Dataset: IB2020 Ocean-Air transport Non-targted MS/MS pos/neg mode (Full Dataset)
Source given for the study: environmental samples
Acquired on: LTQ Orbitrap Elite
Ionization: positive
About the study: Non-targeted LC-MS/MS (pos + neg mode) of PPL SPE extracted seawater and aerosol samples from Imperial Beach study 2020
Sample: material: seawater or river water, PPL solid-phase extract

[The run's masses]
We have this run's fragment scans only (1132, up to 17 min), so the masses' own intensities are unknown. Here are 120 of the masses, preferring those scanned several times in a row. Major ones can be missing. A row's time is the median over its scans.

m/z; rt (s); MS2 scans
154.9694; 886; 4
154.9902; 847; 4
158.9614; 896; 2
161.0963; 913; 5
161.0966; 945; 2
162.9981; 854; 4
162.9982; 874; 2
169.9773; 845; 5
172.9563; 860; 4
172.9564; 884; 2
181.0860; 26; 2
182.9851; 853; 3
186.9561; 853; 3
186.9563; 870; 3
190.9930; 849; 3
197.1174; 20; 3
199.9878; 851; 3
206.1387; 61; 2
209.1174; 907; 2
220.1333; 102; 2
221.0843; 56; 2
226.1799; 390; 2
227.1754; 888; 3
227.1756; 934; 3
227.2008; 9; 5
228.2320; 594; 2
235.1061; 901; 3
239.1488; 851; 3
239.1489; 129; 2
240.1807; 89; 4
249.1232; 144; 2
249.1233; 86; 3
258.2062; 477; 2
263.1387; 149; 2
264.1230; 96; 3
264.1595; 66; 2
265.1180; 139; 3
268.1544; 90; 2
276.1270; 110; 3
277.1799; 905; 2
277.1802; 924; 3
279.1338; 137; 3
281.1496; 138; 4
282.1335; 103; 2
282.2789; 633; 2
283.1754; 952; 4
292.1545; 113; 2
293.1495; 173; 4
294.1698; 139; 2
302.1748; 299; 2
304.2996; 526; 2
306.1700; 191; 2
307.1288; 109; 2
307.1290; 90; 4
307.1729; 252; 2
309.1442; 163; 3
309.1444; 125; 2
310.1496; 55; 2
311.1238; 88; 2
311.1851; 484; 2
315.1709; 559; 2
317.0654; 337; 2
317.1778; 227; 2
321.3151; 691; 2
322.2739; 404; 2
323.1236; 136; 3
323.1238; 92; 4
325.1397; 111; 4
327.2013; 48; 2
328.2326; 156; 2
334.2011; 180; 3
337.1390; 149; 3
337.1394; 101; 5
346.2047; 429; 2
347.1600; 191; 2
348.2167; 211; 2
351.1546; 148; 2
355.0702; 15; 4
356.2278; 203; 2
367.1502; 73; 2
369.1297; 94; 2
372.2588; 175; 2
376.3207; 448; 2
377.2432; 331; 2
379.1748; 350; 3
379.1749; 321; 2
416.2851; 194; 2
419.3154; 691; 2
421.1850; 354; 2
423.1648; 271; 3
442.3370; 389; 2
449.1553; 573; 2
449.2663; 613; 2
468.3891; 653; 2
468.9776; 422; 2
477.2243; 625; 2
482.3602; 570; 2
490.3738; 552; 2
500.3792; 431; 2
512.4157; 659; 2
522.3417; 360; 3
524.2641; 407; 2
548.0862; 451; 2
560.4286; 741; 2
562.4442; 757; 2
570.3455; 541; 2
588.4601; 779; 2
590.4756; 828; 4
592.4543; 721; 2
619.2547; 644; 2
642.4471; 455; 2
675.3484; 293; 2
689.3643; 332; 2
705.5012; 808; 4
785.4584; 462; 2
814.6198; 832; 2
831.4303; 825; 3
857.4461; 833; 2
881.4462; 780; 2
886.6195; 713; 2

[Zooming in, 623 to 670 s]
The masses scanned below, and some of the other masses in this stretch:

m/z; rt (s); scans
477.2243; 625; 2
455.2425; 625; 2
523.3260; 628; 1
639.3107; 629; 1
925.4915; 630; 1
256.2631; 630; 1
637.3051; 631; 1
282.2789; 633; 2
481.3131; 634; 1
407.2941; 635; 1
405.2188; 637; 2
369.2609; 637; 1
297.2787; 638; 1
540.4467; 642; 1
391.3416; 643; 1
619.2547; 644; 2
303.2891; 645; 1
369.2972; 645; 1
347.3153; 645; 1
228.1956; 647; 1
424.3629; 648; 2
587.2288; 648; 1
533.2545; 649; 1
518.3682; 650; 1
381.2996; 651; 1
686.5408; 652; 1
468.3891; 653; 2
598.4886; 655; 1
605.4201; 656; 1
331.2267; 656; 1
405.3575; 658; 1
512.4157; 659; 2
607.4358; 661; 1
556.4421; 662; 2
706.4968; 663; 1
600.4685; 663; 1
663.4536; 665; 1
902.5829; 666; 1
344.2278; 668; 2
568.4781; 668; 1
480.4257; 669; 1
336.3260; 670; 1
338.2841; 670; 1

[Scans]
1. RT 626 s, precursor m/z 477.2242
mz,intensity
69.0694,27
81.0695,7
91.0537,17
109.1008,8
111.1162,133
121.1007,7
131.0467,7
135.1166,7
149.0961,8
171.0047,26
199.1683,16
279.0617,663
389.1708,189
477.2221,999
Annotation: [M+Na]+ of C27H34O6; a weak lead is CC(C)C(=O)OCC(C)(C)C(OC(=O)c1ccccc1C(=O)OCc1ccccc1)C(C)C or something close to it. Confidence 0.55.
Annotated peaks: 69.0694: C5H9+; 111.1162: C8H15+; 279.0617: C15H12NaO4+ (loss of C12H22O2); 389.1708: C23H26NaO4+ (loss of C4H8O2); 477.2221: C27H34NaO6+ precursor

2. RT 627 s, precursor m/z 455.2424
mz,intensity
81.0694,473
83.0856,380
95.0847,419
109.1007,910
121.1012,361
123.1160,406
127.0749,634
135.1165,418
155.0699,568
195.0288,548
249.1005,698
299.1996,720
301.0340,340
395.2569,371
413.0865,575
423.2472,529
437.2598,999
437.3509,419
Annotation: Elutes with scan 1, and the two masses fit one molecule, C27H34O6, as [M+Na]+ there and [M+H]+ here. The ion is then C27H35O6+.
Annotated peaks: 81.0694: C6H9+; 83.0856: C6H11+; 95.0847: C7H11+; 109.1007: C8H13+; 121.1012: C9H13+; 123.1160: C9H15+; 127.0749: C7H11O2+; 135.1165: C10H15+; 155.0699: C8H11O3+; 195.0288: C9H7O5+; 299.1996: C20H27O2+ (loss of C7H8O4)

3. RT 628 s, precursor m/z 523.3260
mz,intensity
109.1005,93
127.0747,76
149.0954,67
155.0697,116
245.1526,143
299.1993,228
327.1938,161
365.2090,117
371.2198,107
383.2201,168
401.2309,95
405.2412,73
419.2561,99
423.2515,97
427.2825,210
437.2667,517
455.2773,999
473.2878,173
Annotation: Likely formula C29H46O8 ([M+H]+, ion C29H47O8+). Confidence 0.88.
Annotated peaks: 109.1005: C8H13+; 127.0747: C7H11O2+; 149.0954: C10H13O+; 155.0697: C8H11O3+; 245.1526: C16H21O2+; 299.1993: C20H27O2+; 405.2412: C27H33O3+; 419.2561: C28H35O3+; 423.2515: C27H35O4+; 427.2825: C27H39O4+; 437.2667: C28H37O4+; 455.2773: C28H39O5+; 473.2878: C28H41O6+

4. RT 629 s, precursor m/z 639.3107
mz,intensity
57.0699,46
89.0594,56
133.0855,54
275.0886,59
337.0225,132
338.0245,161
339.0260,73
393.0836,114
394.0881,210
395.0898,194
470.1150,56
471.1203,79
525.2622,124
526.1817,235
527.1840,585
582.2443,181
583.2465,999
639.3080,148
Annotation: Best ion formula, uncertain: C33H51O8P2+. The selected precursor is its M+2 isotope peak.

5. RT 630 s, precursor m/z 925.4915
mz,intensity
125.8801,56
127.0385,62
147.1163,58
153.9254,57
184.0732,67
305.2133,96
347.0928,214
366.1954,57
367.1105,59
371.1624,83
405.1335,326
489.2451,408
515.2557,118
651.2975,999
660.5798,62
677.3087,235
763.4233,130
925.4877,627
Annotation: By mass alone: 147.1163 C11H15+, 127.0385 C6H7O3+.

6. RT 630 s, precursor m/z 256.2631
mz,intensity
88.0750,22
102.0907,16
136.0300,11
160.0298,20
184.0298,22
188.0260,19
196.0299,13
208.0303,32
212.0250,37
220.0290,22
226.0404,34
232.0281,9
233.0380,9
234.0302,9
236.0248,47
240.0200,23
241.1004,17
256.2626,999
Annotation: Best ion formula, uncertain: C16H34NO+. A better scan would help confirm this.

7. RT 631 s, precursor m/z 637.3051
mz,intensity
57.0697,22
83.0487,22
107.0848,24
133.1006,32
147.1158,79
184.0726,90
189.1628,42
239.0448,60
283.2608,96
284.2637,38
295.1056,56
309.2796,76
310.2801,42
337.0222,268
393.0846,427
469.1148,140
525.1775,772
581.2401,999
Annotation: Tentatively CC(C)(C)c1ccc(OP2(=O)OCC3(CO2)COP(=O)(Oc2ccc(C(C)(C)C)cc2C(C)(C)C)OC3)c(C(C)(C)C)c1 (C33H50O8P2, [M+H]+). Confidence 0.63.
Chance of each structure for C33H50O8P2 [M+H]+: CC(C)(C)c1ccc(OP2(=O)OCC3(CO2)COP(=O)(Oc2ccc(C(C)(C)C)cc2C(C)(C)C)OC3)c(C(C)(C)C)c1 (63%); other (37%)
Annotated peaks: 147.1158: C11H15+; 189.1628: C14H21+; 239.0448: C11H12O4P+; 283.2608: C18H35O2+; 295.1056: C8H25O7P2+; 337.0222: C11H15O8P2+; 393.0846: C15H23O8P2+; 469.1148: C21H27O8P2+ (loss of C12H24); 525.1775: C25H35O8P2+ (loss of C8H16); 581.2401: C29H43O8P2+ (loss of C4H8)

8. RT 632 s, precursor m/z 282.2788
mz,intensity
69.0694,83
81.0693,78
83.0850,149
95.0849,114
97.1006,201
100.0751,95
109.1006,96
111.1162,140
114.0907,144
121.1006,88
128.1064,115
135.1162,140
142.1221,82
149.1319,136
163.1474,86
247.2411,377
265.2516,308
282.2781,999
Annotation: A weak lead: FA 18:1 amide, C18H35NO, [M+H]+. Confidence 0.51.
Annotated peaks: 69.0694: C5H9+; 81.0693: C6H9+; 83.0850: C6H11+ (loss of C12H25NO); 95.0849: C7H11+ (loss of C11H25NO); 97.1006: C7H13+ (loss of C11H23NO); 100.0751: C5H10NO+ (loss of C13H26); 109.1006: C8H13+ (loss of C10H23NO); 111.1162: C8H15+ (loss of C10H21NO); 114.0907: C6H12NO+ (loss of C12H24); 121.1006: C9H13+; 128.1064: C7H14NO+ (loss of C11H22); 135.1162: C10H15+; 142.1221: C8H16NO+ (loss of C10H20); 149.1319: C11H17+; 247.2411: C18H31+ (loss of H2O + NH3); 265.2516: C18H33O+ (loss of NH3); 282.2781: C18H36NO+ precursor

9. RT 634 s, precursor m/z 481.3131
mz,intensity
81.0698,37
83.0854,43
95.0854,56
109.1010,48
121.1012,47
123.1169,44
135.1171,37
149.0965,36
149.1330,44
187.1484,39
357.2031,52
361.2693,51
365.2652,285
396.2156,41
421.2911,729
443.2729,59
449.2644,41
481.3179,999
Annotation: Losses from the precursor: C2H4O2 to 421.2911. By mass alone: 123.1169 C9H15+, 121.1012 C9H13+, 109.1010 C8H13+, 95.0854 C7H11+, 83.0854 C6H11+, 81.0698 C6H9+.

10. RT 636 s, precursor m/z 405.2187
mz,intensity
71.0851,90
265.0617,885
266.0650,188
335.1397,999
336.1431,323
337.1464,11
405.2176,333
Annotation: Likely formula C23H33O4P ([M+H]+, ion C23H34O4P+). Confidence 0.87.
Chance of each structure for C23H33O4P [M+H]+: CCC(C)(C)c1ccc(OP(=O)(OC)Oc2ccc(C(C)(C)CC)cc2)cc1 (in silico) (17%); other (83%)
Annotated peaks: 71.0851: C5H11+; 265.0617: C13H14O4P+ (loss of C10H20); 335.1397: C18H24O4P+ (loss of C5H10); 405.2176: C23H34O4P+ precursor

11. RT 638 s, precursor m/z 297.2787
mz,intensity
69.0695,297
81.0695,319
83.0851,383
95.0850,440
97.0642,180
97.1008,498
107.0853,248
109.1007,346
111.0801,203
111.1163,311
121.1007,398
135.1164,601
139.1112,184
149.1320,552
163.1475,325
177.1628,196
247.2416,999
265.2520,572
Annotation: Likely formula C19H36O2 ([M+H]+, ion C19H37O2+). Confidence 0.83. Likely class: Fatty Acyls.
Annotated peaks: 69.0695: C5H9+; 81.0695: C6H9+; 83.0851: C6H11+; 95.0850: C7H11+; 97.0642: C6H9O+; 97.1008: C7H13+; 107.0853: C8H11+; 109.1007: C8H13+ (loss of C11H24O2); 111.0801: C7H11O+ (loss of C12H26O); 111.1163: C8H15+ (loss of C11H22O2); 121.1007: C9H13+; 135.1164: C10H15+; 139.1112: C9H15O+ (loss of C10H22O); 149.1320: C11H17+; 163.1475: C12H19+; 247.2416: C18H31+; 265.2520: C18H33O+ (loss of CH4O)

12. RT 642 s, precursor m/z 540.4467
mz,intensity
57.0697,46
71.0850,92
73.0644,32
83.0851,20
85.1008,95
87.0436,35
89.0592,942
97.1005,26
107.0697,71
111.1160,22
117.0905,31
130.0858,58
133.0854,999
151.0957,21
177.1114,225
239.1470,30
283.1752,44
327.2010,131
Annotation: [M+NH4]+ of C28H58O8; a weak lead is CCCCCCCCCCCCCCOCCOCCOCCOCCOCCOCCOCCO or something close to it. Confidence 0.58.
Annotated peaks: 57.0697: C4H9+; 71.0850: C5H11+; 85.1008: C6H13+; 107.0697: C4H11O3+; 283.1752: C12H27O7+; 327.2010: C14H31O8+

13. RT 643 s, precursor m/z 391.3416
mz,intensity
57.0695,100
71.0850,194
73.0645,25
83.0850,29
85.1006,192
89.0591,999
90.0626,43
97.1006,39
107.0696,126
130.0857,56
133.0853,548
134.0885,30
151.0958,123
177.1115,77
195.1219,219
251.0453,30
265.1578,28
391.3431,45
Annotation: [M+H]+ of C22H46O5; a weak lead is 2-[2-[2-(2-tetradecoxyethoxy)ethoxy]ethoxy]ethanol, CCCCCCCCCCCCCCOCCOCCOCCOCCO or something close to it. Confidence 0.64. Likely class: Organooxygen compounds.
Annotated peaks: 57.0695: C4H9+; 71.0850: C5H11+; 85.1006: C6H13+; 107.0696: C4H11O3+; 151.0958: C6H15O4+; 195.1219: C8H19O5+ (loss of C14H28); 391.3431: C22H47O5+ precursor

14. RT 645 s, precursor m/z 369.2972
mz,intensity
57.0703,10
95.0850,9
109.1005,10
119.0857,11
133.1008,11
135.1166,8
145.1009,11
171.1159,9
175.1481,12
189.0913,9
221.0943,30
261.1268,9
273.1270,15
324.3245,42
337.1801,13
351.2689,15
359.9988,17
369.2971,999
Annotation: Ion formula C20H42NaO4+; adduct and structure open. This ion alone may not settle the call.

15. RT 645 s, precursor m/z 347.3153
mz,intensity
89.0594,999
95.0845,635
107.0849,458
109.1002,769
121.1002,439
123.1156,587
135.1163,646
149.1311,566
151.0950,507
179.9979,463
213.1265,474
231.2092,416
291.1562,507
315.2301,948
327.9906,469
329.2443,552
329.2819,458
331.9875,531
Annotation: Best ion formula, uncertain: C20H43O4+. Confidence 0.58.
Chance of each structure for C20H42O4 [M+H]+: icosane-1,2,3,4-tetrol, CCCCCCCCCCCCCCCCC(O)C(O)C(O)CO (14%); 3-methoxynonadecane-1,2,3-triol, CCCCCCCCCCCCCCCCC(O)(OC)C(O)CO (5%); 2-[2-(2-tetradecoxyethoxy)ethoxy]ethanol, CCCCCCCCCCCCCCOCCOCCOCCO (4%); other (77%)
Annotated peaks: 95.0845: C7H11+; 107.0849: C8H11+; 109.1002: C8H13+; 121.1002: C9H13+; 123.1156: C9H15+; 135.1163: C10H15+; 149.1311: C11H17+; 151.0950: C6H15O4+ (loss of C14H28); 231.2092: C17H27+

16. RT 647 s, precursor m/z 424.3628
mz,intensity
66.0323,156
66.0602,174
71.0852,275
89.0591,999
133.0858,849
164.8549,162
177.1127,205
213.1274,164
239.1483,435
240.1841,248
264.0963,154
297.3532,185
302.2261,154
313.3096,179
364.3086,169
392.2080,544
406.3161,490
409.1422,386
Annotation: [M+NH4]+ of C22H46O6; a weak lead is Laureth-5, CCCCCCCCCCCCOCCOCCOCCOCCOCCO or something close to it.

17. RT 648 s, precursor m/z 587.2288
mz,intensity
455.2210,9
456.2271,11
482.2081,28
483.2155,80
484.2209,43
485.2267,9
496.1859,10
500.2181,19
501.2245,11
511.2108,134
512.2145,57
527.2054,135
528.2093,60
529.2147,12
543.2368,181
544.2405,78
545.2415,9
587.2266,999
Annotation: Best ion formula, uncertain: C35H31N4O5+. A better scan would help confirm this. Confidence 0.72.
Chance of each structure for C35H30N4O5 [M+H]+: C=CC1=C(C)c2cc3[nH]c(c(C=CC(=O)O)c3C)c3c4nc(cc5[nH]c(cc1n2)c(C)c5C=C)C(C)=C4C(=O)C3C(=O)OC (27%); other (73%)
Annotated peaks: 496.1859: C29H26N3O5+ (loss of C6H5N); 511.2108: C33H27N4O2+ (loss of C2H4O3); 527.2054: C33H27N4O3+ (loss of C2H4O2); 543.2368: C34H31N4O3+ (loss of CO2); 587.2266: C35H31N4O5+ precursor

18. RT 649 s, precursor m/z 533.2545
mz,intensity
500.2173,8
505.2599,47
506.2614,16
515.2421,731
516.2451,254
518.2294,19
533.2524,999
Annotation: Best ion formula, uncertain: C33H33N4O3+. Confidence 0.60.
Annotated peaks: 505.2599: C32H33N4O2+ (loss of CO); 515.2421: C33H31N4O2+ (loss of H2O); 533.2524: C33H33N4O3+ precursor

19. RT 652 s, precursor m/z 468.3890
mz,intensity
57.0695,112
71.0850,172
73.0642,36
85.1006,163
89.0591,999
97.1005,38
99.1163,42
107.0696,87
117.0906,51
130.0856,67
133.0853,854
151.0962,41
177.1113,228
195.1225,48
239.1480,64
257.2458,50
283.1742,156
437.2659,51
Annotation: [M+NH4]+ of C24H50O7; a weak lead is Hexaethylene glycol monododecyl ether, CCCCCCCCCCCCOCCOCCOCCOCCOCCOCCO or something close to it. Confidence 0.56. Likely class: Organooxygen compounds.
Annotated peaks: 57.0695: C4H9+; 71.0850: C5H11+; 85.1006: C6H13+; 99.1163: C7H15+; 107.0696: C4H11O3+; 117.0906: C6H13O2+; 151.0962: C6H15O4+; 195.1225: C8H19O5+; 239.1480: C10H23O6+; 257.2458: C16H33O2+; 283.1742: C12H27O7+ (loss of C12H27N)

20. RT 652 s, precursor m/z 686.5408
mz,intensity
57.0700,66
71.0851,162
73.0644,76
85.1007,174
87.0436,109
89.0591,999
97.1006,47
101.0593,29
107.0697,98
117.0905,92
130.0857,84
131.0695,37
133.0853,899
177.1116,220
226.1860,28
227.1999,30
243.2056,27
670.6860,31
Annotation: [M+NH4]+ of C35H72O11; a weak lead is CCCCCCCCCCCCCCCOCCOCCOCCOCCOCCOCCOCCOCCOCCOCCO or something close to it. Confidence 0.52.
Chance of each structure for C35H72O11 [M+NH4]+: CCCCCCCCCCCCCCCOCCOCCOCCOCCOCCOCCOCCOCCOCCOCCO (40%); other (60%)
Annotated peaks: 57.0700: C4H9+; 71.0851: C5H11+; 73.0644: C4H9O+; 85.1007: C6H13+; 87.0436: C4H7O2+; 89.0591: C4H9O2+; 97.1006: C7H13+; 107.0697: C4H11O3+; 117.0905: C6H13O2+; 133.0853: C6H13O3+; 177.1116: C8H17O4+

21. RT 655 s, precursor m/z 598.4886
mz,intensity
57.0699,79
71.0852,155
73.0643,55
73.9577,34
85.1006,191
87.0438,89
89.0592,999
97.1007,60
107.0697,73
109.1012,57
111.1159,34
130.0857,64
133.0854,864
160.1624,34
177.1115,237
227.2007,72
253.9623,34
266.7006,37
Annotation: [M+NH4]+ of C31H64O9; a weak lead is CCCCCCCCCCCCCCCOCCOCCOCCOCCOCCOCCOCCOCCO or something close to it. Confidence 0.64.
Annotated peaks: 57.0699: C4H9+; 71.0852: C5H11+; 73.0643: C4H9O+; 85.1006: C6H13+; 87.0438: C4H7O2+; 97.1007: C7H13+; 107.0697: C4H11O3+; 109.1012: C8H13+; 227.2007: C14H27O2+

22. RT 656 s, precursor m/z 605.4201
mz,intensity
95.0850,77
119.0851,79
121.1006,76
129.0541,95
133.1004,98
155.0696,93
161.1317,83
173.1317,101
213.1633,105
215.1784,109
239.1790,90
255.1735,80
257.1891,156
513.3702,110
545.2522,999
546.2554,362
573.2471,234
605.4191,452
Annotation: By mass alone: 173.1317 C13H17+, 161.1317 C12H17+, 155.0696 C8H11O3+, 133.1004 C10H13+, 129.0541 C6H9O3+, 121.1006 C9H13+, 119.0851 C9H11+, 95.0850 C7H11+.

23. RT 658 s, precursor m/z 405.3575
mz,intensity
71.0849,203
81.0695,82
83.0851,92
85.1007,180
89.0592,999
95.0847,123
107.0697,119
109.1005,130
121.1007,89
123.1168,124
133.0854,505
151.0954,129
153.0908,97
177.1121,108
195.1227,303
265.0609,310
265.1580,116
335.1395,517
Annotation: Likely formula C23H48O5 ([M+H]+, ion C23H49O5+). Confidence 0.75.
Chance of each structure for C23H48O5 [M+H]+: 2-[2-[2-(2-pentadecoxyethoxy)ethoxy]ethoxy]ethanol, CCCCCCCCCCCCCCCOCCOCCOCCOCCO (26%); other (74%)
Annotated peaks: 71.0849: C5H11+; 81.0695: C6H9+; 83.0851: C6H11+; 85.1007: C6H13+; 95.0847: C7H11+; 107.0697: C4H11O3+; 109.1005: C8H13+; 121.1007: C9H13+; 123.1168: C9H15+; 151.0954: C6H15O4+; 153.0908: C9H13O2+; 195.1227: C8H19O5+

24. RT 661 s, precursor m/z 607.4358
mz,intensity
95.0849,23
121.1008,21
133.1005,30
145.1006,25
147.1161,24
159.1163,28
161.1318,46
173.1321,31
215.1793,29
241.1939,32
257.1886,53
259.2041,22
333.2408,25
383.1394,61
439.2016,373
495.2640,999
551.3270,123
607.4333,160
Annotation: Best ion formula, uncertain: C39H59O5+. A better scan would help confirm this. Some main peaks are unassigned, so the spectrum may be mixed.

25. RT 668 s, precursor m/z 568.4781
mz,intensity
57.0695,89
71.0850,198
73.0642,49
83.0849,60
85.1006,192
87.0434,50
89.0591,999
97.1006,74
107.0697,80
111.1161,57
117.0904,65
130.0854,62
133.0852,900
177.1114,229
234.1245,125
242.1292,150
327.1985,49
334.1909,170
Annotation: [M+NH4]+ of C30H62O8; a weak lead is CCCCCCCCCCCCCCCCOCCOCCOCCOCCOCCOCCOCCO or something close to it. Confidence 0.66.
Annotated peaks: 57.0695: C4H9+; 71.0850: C5H11+; 73.0642: C4H9O+; 83.0849: C6H11+; 85.1006: C6H13+; 87.0434: C4H7O2+; 97.1006: C7H13+; 107.0697: C4H11O3+; 111.1161: C8H15+; 117.0904: C6H13O2+; 327.1985: C14H31O8+

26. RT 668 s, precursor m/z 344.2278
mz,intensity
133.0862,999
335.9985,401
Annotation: [M+NH4]+ of C14H30O8, probably heptaethylene glycol, OCCOCCOCCOCCOCCOCCOCCO. Confidence 0.89. Likely class: Organooxygen compounds. A better scan would help confirm this.
Chance of each structure for C14H30O8 [M+NH4]+: heptaethylene glycol, OCCOCCOCCOCCOCCOCCOCCO (89%); other (11%)
Annotated peaks: 133.0862: C6H13O3+ from *CCOCCOCCO

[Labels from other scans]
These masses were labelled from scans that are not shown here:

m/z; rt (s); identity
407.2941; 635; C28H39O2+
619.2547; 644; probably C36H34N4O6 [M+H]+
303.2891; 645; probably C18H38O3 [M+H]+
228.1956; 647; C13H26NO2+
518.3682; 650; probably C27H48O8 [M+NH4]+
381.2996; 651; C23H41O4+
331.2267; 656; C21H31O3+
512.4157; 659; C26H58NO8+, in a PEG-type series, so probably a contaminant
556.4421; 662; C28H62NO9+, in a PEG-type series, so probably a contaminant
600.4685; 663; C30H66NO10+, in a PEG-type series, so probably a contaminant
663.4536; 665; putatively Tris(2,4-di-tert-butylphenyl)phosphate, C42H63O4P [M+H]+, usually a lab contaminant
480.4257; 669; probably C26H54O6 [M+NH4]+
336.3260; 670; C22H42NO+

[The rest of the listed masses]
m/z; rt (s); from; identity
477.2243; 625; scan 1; tentatively CC(C)C(=O)OCC(C)(C)C(OC(=O)c1ccccc1C(=O)OCc1ccccc1)C(C)C or an isomer, C27H34O6 [M+Na]+, usually a lab contaminant
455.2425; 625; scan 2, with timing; probably [M+H]+ of the molecule that gives 477.2243 (C27H34O6), usually a lab contaminant
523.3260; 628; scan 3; probably C29H46O8 [M+H]+
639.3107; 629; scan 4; perhaps an isotope peak of C33H51O8P2+
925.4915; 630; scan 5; unassigned
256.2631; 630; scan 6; tentatively C16H34NO+
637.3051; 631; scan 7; tentatively CC(C)(C)c1ccc(OP2(=O)OCC3(CO2)COP(=O)(Oc2ccc(C(C)(C)C)cc2C(C)(C)C)OC3)c(C(C)(C)C)c1, C33H50O8P2 [M+H]+, usually a lab contaminant
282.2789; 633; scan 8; tentatively FA 18:1 amide, C18H35NO [M+H]+, usually a lab contaminant
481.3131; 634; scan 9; unassigned
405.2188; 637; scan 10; probably C23H33O4P [M+H]+
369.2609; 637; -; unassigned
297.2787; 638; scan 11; probably C19H36O2 [M+H]+
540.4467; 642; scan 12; tentatively CCCCCCCCCCCCCCOCCOCCOCCOCCOCCOCCOCCO or an isomer, C28H58O8 [M+NH4]+, usually a lab contaminant
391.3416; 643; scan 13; tentatively 2-[2-[2-(2-tetradecoxyethoxy)ethoxy]ethoxy]ethanol or an isomer, C22H46O5 [M+H]+, usually a lab contaminant
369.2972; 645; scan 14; probably C20H42NaO4+
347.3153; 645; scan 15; tentatively C20H43O4+
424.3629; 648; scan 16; tentatively Laureth-5 or an isomer, C22H46O6 [M+NH4]+, usually a lab contaminant
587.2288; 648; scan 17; tentatively C35H31N4O5+
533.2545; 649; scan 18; tentatively C33H33N4O3+
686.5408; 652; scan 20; tentatively CCCCCCCCCCCCCCCOCCOCCOCCOCCOCCOCCOCCOCCOCCOCCO or an isomer, C35H72O11 [M+NH4]+, usually a lab contaminant
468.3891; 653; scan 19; tentatively Hexaethylene glycol monododecyl ether or an isomer, C24H50O7 [M+NH4]+, usually a lab contaminant
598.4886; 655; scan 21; tentatively CCCCCCCCCCCCCCCOCCOCCOCCOCCOCCOCCOCCOCCO or an isomer, C31H64O9 [M+NH4]+, usually a lab contaminant
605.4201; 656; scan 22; unassigned
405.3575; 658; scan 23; probably C23H48O5 [M+H]+
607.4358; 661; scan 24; tentatively C39H59O5+ (the spectrum may be mixed)
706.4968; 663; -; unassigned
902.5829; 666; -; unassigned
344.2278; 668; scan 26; likely heptaethylene glycol, C14H30O8 [M+NH4]+, usually a lab contaminant
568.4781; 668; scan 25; tentatively CCCCCCCCCCCCCCCCOCCOCCOCCOCCOCCOCCOCCO or an isomer, C30H62O8 [M+NH4]+, usually a lab contaminant
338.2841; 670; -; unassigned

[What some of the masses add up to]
- At 625 s, 2 masses probably come from one molecule, tentatively CC(C)C(=O)OCC(C)(C)C(OC(=O)c1ccccc1C(=O)OCc1ccccc1)C(C)C or an isomer (C27H34O6), usually a lab contaminant: 477.2243 [M+Na]+ and 455.2425 [M+H]+.